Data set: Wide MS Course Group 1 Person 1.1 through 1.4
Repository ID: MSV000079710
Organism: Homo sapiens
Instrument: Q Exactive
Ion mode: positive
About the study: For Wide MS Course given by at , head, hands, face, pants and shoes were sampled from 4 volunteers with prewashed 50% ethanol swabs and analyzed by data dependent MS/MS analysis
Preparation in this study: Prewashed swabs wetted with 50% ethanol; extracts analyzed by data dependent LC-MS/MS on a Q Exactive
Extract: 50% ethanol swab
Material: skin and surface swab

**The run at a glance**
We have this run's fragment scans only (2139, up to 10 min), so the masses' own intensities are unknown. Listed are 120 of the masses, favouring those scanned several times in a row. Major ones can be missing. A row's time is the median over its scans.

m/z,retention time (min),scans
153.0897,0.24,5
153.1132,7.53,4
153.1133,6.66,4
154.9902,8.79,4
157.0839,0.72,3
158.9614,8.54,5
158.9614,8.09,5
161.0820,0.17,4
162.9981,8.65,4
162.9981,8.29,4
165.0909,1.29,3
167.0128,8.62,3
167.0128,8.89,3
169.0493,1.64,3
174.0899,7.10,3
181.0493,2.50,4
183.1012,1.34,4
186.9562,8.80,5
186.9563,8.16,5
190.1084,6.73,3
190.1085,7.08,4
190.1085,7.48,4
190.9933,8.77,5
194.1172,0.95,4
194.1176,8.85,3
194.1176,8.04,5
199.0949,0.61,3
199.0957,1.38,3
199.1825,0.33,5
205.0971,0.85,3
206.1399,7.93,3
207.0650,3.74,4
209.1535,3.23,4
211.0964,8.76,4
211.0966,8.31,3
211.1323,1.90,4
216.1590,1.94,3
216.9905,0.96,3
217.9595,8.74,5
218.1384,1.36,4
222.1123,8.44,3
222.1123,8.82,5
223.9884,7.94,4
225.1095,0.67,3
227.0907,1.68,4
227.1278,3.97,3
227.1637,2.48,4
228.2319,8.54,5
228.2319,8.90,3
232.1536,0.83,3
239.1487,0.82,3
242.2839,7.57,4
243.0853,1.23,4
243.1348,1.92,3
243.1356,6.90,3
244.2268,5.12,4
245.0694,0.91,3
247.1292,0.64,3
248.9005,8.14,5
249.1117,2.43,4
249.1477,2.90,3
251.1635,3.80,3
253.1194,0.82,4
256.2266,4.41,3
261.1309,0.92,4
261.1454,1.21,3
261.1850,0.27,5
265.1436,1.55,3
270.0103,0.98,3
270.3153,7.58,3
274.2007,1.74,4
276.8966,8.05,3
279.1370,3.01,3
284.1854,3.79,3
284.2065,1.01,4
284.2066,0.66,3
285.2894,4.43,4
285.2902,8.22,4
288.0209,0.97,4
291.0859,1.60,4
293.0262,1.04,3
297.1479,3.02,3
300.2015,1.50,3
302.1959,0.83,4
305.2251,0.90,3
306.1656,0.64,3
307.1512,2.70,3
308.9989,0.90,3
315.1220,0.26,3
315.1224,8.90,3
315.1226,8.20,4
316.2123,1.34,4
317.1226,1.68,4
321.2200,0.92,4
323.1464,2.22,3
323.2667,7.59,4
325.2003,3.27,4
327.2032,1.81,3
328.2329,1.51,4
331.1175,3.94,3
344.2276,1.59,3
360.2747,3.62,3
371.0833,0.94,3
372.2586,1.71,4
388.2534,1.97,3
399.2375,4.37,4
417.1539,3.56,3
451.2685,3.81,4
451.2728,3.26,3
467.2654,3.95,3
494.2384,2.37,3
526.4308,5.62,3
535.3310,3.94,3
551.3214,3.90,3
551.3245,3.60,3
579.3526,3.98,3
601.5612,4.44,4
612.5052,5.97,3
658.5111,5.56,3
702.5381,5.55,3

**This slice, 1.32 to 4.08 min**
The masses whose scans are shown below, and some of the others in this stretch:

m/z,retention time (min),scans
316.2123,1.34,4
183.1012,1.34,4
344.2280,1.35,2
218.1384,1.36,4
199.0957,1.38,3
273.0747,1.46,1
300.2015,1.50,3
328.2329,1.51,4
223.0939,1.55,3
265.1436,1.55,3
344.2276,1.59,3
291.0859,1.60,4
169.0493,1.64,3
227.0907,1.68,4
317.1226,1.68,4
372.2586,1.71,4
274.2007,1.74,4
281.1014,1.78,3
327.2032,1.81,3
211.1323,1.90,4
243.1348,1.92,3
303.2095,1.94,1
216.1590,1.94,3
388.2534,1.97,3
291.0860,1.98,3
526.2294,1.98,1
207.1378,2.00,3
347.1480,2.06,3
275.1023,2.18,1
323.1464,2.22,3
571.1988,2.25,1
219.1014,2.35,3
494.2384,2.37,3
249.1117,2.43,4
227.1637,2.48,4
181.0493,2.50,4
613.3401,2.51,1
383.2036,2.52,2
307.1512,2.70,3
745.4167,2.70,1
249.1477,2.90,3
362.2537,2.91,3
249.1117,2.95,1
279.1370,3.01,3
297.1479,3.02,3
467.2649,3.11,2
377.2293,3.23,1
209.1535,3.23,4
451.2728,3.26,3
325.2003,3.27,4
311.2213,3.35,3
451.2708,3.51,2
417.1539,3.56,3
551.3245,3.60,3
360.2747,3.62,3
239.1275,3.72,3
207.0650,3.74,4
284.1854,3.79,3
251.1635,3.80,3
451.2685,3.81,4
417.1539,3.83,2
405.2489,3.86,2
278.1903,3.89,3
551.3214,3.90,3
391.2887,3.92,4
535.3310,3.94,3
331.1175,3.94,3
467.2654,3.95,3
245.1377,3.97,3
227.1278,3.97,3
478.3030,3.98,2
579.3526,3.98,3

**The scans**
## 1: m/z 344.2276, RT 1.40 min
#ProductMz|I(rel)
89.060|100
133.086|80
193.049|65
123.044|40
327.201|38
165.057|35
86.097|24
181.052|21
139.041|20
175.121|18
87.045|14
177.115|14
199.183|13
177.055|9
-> Fragment formulas: 327.201 C14H31O8+, 133.086 C6H13O3+, 123.044 C7H7O2+, 89.060 C4H9O2+. Ion formula C14H34NO8+; adduct and structure open.

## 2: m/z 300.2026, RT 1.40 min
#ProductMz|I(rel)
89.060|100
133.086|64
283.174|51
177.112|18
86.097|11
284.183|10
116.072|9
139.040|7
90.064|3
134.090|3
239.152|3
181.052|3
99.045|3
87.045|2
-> Best structure, with high confidence: Hexaethylene glycol, OCCOCCOCCOCCOCCOCCO (C12H26O7, [M+NH4]+).
Candidates for C12H26O7 [M+NH4]+, with the chance of each:
  91% Hexaethylene glycol, OCCOCCOCCOCCOCCOCCO
  9% other

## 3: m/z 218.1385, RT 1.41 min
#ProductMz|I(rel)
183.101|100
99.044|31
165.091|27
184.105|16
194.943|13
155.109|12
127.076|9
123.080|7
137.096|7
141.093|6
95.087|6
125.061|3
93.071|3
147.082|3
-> Ion formula C10H20NO4+; adduct and structure open. This ion alone may not settle the call.

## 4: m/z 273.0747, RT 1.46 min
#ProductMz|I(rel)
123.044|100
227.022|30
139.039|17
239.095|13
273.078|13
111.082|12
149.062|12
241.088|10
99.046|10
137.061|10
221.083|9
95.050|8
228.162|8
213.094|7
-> Low-mass fragments fit 139.039 C7H7O3+, 123.044 C7H7O2+. No formula scored well. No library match.

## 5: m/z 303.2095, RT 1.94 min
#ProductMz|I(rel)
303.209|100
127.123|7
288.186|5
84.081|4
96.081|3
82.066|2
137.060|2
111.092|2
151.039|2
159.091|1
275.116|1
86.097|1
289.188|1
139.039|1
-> Low-mass fragments fit 127.123 C7H15N2+, 111.092 C6H11N2+, 96.081 C6H10N+, 84.081 C5H10N+, 82.066 C5H8N+. Possible markers: 84.081 (lysine or pipecolate immonium). Candidate ion formulas, none certain: C15H31N2O2S+, score 0.14. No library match.

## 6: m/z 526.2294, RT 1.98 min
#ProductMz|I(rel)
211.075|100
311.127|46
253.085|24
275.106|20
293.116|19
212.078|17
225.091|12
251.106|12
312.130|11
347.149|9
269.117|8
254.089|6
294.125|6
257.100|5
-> C25H36NO11+; most likely C25H32O11 as [M+NH4]+. No structure assigned. This scan alone may not settle the call.

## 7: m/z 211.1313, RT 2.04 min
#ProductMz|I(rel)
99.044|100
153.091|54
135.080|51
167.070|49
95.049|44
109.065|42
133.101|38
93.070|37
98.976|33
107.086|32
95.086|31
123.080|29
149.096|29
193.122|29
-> Precursor loses H2O to 193.122. Low-mass fragments fit 135.080 C9H11O+, 133.101 C10H13+, 109.065 C7H9O+, 99.044 C5H7O2+, 95.049 C6H7O+. No formula scored well. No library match.

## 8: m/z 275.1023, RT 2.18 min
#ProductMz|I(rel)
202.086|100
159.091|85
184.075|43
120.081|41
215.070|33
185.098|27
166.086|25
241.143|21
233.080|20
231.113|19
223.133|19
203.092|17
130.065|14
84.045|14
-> Precursor loses CO2 to 231.113. Low-mass fragments fit 159.091 C10H11N2+, 130.065 C9H8N+, 120.081 C8H10N+, 84.045 C4H6NO+. Possible markers: 159.091 (tryptophan immonium), 120.081 (phenylalanine immonium). Candidate ion formulas, none certain: C14H15N2O4+, score 0.85. Top candidate: [M+H]+ of C14H14N2O4. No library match.

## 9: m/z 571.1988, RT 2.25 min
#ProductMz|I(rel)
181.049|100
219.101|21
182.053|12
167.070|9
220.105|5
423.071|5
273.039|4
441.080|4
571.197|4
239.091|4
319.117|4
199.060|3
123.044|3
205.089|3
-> C26H35O14+; most likely C26H34O14 as [M+H]+. No structure assigned.

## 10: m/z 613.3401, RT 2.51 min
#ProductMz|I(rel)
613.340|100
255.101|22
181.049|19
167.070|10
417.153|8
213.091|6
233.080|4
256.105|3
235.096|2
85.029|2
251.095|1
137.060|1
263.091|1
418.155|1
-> Likely HO-PEG13-OH, OCCOCCOCCOCCOCCOCCOCCOCCOCCOCCOCCOCCOCCO (C26H54O14, [M+Na]+). This ion alone may not settle the call.

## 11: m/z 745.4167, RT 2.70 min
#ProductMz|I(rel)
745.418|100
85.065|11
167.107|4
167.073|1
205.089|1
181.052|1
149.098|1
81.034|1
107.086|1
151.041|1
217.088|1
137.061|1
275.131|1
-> Likely HO-PEG16-OH, OCCOCCOCCOCCOCCOCCOCCOCCOCCOCCOCCOCCOCCOCCOCCOCCO (C32H66O17, [M+Na]+). This ion alone may not settle the call.

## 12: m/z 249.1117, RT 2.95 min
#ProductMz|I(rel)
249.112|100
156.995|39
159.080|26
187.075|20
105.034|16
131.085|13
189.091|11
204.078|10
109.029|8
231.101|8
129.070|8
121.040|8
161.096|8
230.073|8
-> Precursor loses H2O to 231.101, C2H4O2 to 189.091. Assigned ions: 187.075 C12H11O2+, 159.080 C11H11O+, 105.034 C7H5O+. Ion formula C14H17O4+; adduct and structure open.

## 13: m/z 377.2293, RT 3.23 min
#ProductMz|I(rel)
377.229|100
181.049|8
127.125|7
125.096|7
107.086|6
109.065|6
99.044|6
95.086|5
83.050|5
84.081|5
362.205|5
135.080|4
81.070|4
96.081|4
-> Low-mass fragments fit 109.065 C7H9O+, 107.086 C8H11+, 99.044 C5H7O2+, 95.086 C7H11+, 83.050 C5H7O+. No formula scored well. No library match.

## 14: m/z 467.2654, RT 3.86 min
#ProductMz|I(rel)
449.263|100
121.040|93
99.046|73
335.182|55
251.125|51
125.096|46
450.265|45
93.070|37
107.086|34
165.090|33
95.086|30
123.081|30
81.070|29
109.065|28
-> Low-mass fragments fit 109.065 C7H9O+, 107.086 C8H11+, 95.086 C7H11+, 93.070 C7H9+, 81.070 C6H9+. No formula scored well. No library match.

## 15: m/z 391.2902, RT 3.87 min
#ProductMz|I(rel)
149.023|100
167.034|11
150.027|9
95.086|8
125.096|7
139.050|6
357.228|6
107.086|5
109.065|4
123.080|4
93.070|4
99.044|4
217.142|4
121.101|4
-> Low-mass fragments fit 139.050 C6H7N2O2+, 95.086 C7H11+. No formula scored well. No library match.

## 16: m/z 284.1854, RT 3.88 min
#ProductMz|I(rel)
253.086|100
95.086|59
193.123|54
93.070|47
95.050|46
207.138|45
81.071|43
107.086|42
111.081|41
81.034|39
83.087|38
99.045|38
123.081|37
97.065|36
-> Precursor loses C3H9NO2 to 193.123. Fragments: 193.123 C12H17O2+, 95.086 C7H11+, 93.070 C7H9+. C15H26NO4+; most likely C15H22O4 as [M+NH4]+. No structure assigned.

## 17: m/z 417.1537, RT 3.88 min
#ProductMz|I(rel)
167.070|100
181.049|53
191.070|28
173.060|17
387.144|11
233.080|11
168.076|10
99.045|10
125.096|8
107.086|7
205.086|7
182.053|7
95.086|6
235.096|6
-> Precursor loses CH2O to 387.144. Assigned product ions: 191.070 C11H11O3+, 181.049 C9H9O4+, 173.060 C11H9O2+, 167.070 C9H11O3+. C22H25O8+; most likely C22H24O8 as [M+H]+. No structure assigned.
Candidates, with the chance of each:
  7% COc1cc(C2OCC3C(c4cc(OC)c5c(c4)OCO5)OCC23)cc(OC)c1O as [M+H]+
  4% COc1cc(C2OCC3C(c4cc(OC)c(O)c(OC)c4)OCC23)cc(C=O)c1O as [M+H]+
  4% Ciwujiatone, COc1cc(C(=O)C2COC(c3cc(OC)c(O)c(OC)c3)C2CO)cc(OC)c1O as [M+H-H2O]+
  4% 1-Acetoxypinoresinol, COc1cc(C2OCC3(OC(C)=O)C(c4ccc(O)c(OC)c4)OCC23)ccc1O as [M+H]+
  81% other

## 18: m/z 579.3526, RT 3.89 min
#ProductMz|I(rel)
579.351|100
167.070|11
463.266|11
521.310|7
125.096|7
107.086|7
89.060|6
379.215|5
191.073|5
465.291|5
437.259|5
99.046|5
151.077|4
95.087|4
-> Low-mass fragments fit 107.086 C8H11+, 89.060 C4H9O2+. Possible markers: 89.060 (polyethylene glycol unit). No formula scored well. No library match.

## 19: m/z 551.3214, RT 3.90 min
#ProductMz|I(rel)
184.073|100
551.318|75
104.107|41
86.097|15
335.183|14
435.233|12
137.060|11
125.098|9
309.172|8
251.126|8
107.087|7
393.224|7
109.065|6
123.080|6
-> Low-mass fragments fit 109.065 C7H9O+, 104.107 C5H14NO+, 86.097 C5H12N+. Possible markers: 104.107 (choline). No formula scored well. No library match.

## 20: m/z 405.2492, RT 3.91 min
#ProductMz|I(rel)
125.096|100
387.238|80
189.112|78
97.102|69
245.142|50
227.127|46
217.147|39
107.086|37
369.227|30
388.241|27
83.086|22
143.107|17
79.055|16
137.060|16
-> Best ion formula, uncertain: C20H37O8+.

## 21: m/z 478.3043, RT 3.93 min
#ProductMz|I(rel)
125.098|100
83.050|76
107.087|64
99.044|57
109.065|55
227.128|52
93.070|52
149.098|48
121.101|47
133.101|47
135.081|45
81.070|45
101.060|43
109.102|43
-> Low-mass fragments fit 121.101 C9H13+, 109.065 C7H9O+, 99.044 C5H7O2+, 93.070 C7H9+, 83.050 C5H7O+. No formula scored well. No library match.

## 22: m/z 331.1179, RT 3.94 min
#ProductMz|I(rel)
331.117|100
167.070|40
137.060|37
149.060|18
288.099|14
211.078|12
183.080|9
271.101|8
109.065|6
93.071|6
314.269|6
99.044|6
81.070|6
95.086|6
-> Peaks explained: 183.080 C13H11O+, 167.070 C9H11O3+, 149.060 C9H9O2+, 137.060 C8H9O2+. C18H19O6+; most likely C18H18O6 as [M+H]+. No structure assigned.

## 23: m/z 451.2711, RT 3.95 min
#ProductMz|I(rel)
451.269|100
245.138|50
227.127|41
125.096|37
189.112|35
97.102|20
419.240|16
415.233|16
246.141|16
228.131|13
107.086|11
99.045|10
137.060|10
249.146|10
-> Best ion formula, uncertain: C21H40NO9+.

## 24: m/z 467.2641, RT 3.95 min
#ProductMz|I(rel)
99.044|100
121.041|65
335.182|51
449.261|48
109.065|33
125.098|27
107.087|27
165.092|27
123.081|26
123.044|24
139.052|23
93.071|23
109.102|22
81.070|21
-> Low-mass fragments fit 123.044 C7H7O2+, 109.102 C8H13+, 109.065 C7H9O+, 99.044 C5H7O2+, 81.070 C6H9+. No formula scored well. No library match.

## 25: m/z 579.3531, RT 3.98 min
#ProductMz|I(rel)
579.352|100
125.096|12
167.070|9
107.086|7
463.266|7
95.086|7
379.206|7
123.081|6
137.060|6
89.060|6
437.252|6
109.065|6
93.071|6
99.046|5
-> Low-mass fragments fit 109.065 C7H9O+, 107.086 C8H11+, 95.086 C7H11+, 89.060 C4H9O2+. Possible markers: 89.060 (polyethylene glycol unit). No formula scored well. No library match.

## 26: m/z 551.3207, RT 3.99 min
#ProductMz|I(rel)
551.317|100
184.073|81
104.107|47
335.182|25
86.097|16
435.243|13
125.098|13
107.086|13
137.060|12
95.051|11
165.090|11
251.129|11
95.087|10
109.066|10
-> Low-mass fragments fit 107.086 C8H11+, 104.107 C5H14NO+, 86.097 C5H12N+. Possible markers: 104.107 (choline). No formula scored well. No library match.

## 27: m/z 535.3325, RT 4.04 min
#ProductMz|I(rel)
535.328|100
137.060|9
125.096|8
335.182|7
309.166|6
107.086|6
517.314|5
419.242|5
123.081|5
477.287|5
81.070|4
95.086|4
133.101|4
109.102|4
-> Low-mass fragments fit 133.101 C10H13+, 109.102 C8H13+, 107.086 C8H11+, 95.086 C7H11+, 81.070 C6H9+. No formula scored well. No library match.

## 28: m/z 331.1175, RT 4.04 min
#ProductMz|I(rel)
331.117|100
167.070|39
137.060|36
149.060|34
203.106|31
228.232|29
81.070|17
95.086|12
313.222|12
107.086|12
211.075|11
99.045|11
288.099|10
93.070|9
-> Assigned product ions: 167.070 C9H11O3+, 149.060 C9H9O2+, 137.060 C8H9O2+. C18H19O6+; most likely C18H18O6 as [M+H]+. No structure assigned.

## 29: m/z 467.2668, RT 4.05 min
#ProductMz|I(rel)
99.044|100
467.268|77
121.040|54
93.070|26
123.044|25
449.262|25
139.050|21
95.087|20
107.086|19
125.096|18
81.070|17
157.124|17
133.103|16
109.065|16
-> Low-mass fragments fit 139.050 C6H7N2O2+, 107.086 C8H11+, 99.044 C5H7O2+, 93.070 C7H9+, 81.070 C6H9+. No formula scored well. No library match.

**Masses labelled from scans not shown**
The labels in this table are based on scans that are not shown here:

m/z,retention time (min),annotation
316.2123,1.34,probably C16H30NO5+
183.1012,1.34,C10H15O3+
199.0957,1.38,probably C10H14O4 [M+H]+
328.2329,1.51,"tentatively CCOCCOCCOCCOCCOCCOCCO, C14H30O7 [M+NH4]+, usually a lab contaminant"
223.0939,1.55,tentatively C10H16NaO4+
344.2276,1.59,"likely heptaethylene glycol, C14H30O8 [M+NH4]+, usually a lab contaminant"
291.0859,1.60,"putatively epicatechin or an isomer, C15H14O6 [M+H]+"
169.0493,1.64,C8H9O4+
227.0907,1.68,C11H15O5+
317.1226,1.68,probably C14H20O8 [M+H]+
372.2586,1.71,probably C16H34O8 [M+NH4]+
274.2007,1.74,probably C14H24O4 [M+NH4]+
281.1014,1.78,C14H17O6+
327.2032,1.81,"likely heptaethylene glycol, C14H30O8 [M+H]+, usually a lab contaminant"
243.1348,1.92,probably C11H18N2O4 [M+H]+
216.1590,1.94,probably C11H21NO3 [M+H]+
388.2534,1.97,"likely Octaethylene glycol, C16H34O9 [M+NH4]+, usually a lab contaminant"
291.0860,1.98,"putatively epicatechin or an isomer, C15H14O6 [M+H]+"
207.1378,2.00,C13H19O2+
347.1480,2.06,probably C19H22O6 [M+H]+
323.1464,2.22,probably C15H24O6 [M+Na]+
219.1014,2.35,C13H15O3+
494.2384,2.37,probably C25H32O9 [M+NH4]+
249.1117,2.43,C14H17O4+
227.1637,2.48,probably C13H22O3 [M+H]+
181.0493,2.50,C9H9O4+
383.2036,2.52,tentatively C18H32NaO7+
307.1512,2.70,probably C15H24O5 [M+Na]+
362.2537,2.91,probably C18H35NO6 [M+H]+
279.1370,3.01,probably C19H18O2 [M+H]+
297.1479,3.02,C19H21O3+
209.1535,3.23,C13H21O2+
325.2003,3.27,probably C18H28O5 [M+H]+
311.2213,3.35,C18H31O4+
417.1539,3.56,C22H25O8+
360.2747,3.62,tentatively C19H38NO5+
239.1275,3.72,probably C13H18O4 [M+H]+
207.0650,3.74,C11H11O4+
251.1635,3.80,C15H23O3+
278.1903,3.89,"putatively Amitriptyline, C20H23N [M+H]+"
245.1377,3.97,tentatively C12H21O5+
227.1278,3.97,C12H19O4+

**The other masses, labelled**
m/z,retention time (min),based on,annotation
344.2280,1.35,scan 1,C14H34NO8+
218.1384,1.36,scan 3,probably C10H20NO4+
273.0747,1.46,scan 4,not assigned
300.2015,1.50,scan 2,"Hexaethylene glycol, C12H26O7 [M+NH4]+, usually a lab contaminant"
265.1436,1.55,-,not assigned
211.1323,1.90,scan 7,not assigned
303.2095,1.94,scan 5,not assigned
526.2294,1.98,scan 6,probably C25H32O11 [M+NH4]+
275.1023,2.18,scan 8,not assigned
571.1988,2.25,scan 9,probably C26H34O14 [M+H]+
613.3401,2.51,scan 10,"likely HO-PEG13-OH, C26H54O14 [M+Na]+, usually a lab contaminant"
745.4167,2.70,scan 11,"likely HO-PEG16-OH, C32H66O17 [M+Na]+, usually a lab contaminant"
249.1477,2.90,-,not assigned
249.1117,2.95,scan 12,C14H17O4+
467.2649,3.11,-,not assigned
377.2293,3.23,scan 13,not assigned
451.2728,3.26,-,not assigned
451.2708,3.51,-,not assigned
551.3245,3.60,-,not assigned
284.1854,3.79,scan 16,probably C15H22O4 [M+NH4]+
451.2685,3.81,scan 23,perhaps an isotope peak of C21H40NO9+
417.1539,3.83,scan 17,probably C22H24O8 [M+H]+
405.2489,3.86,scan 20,tentatively C20H37O8+
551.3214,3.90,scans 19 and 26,not assigned
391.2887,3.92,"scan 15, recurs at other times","not assigned (perhaps background, or a peak's tail)"
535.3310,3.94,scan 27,not assigned
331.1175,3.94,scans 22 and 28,probably C18H18O6 [M+H]+
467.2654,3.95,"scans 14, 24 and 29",not assigned
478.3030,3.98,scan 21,not assigned
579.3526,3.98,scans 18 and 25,not assigned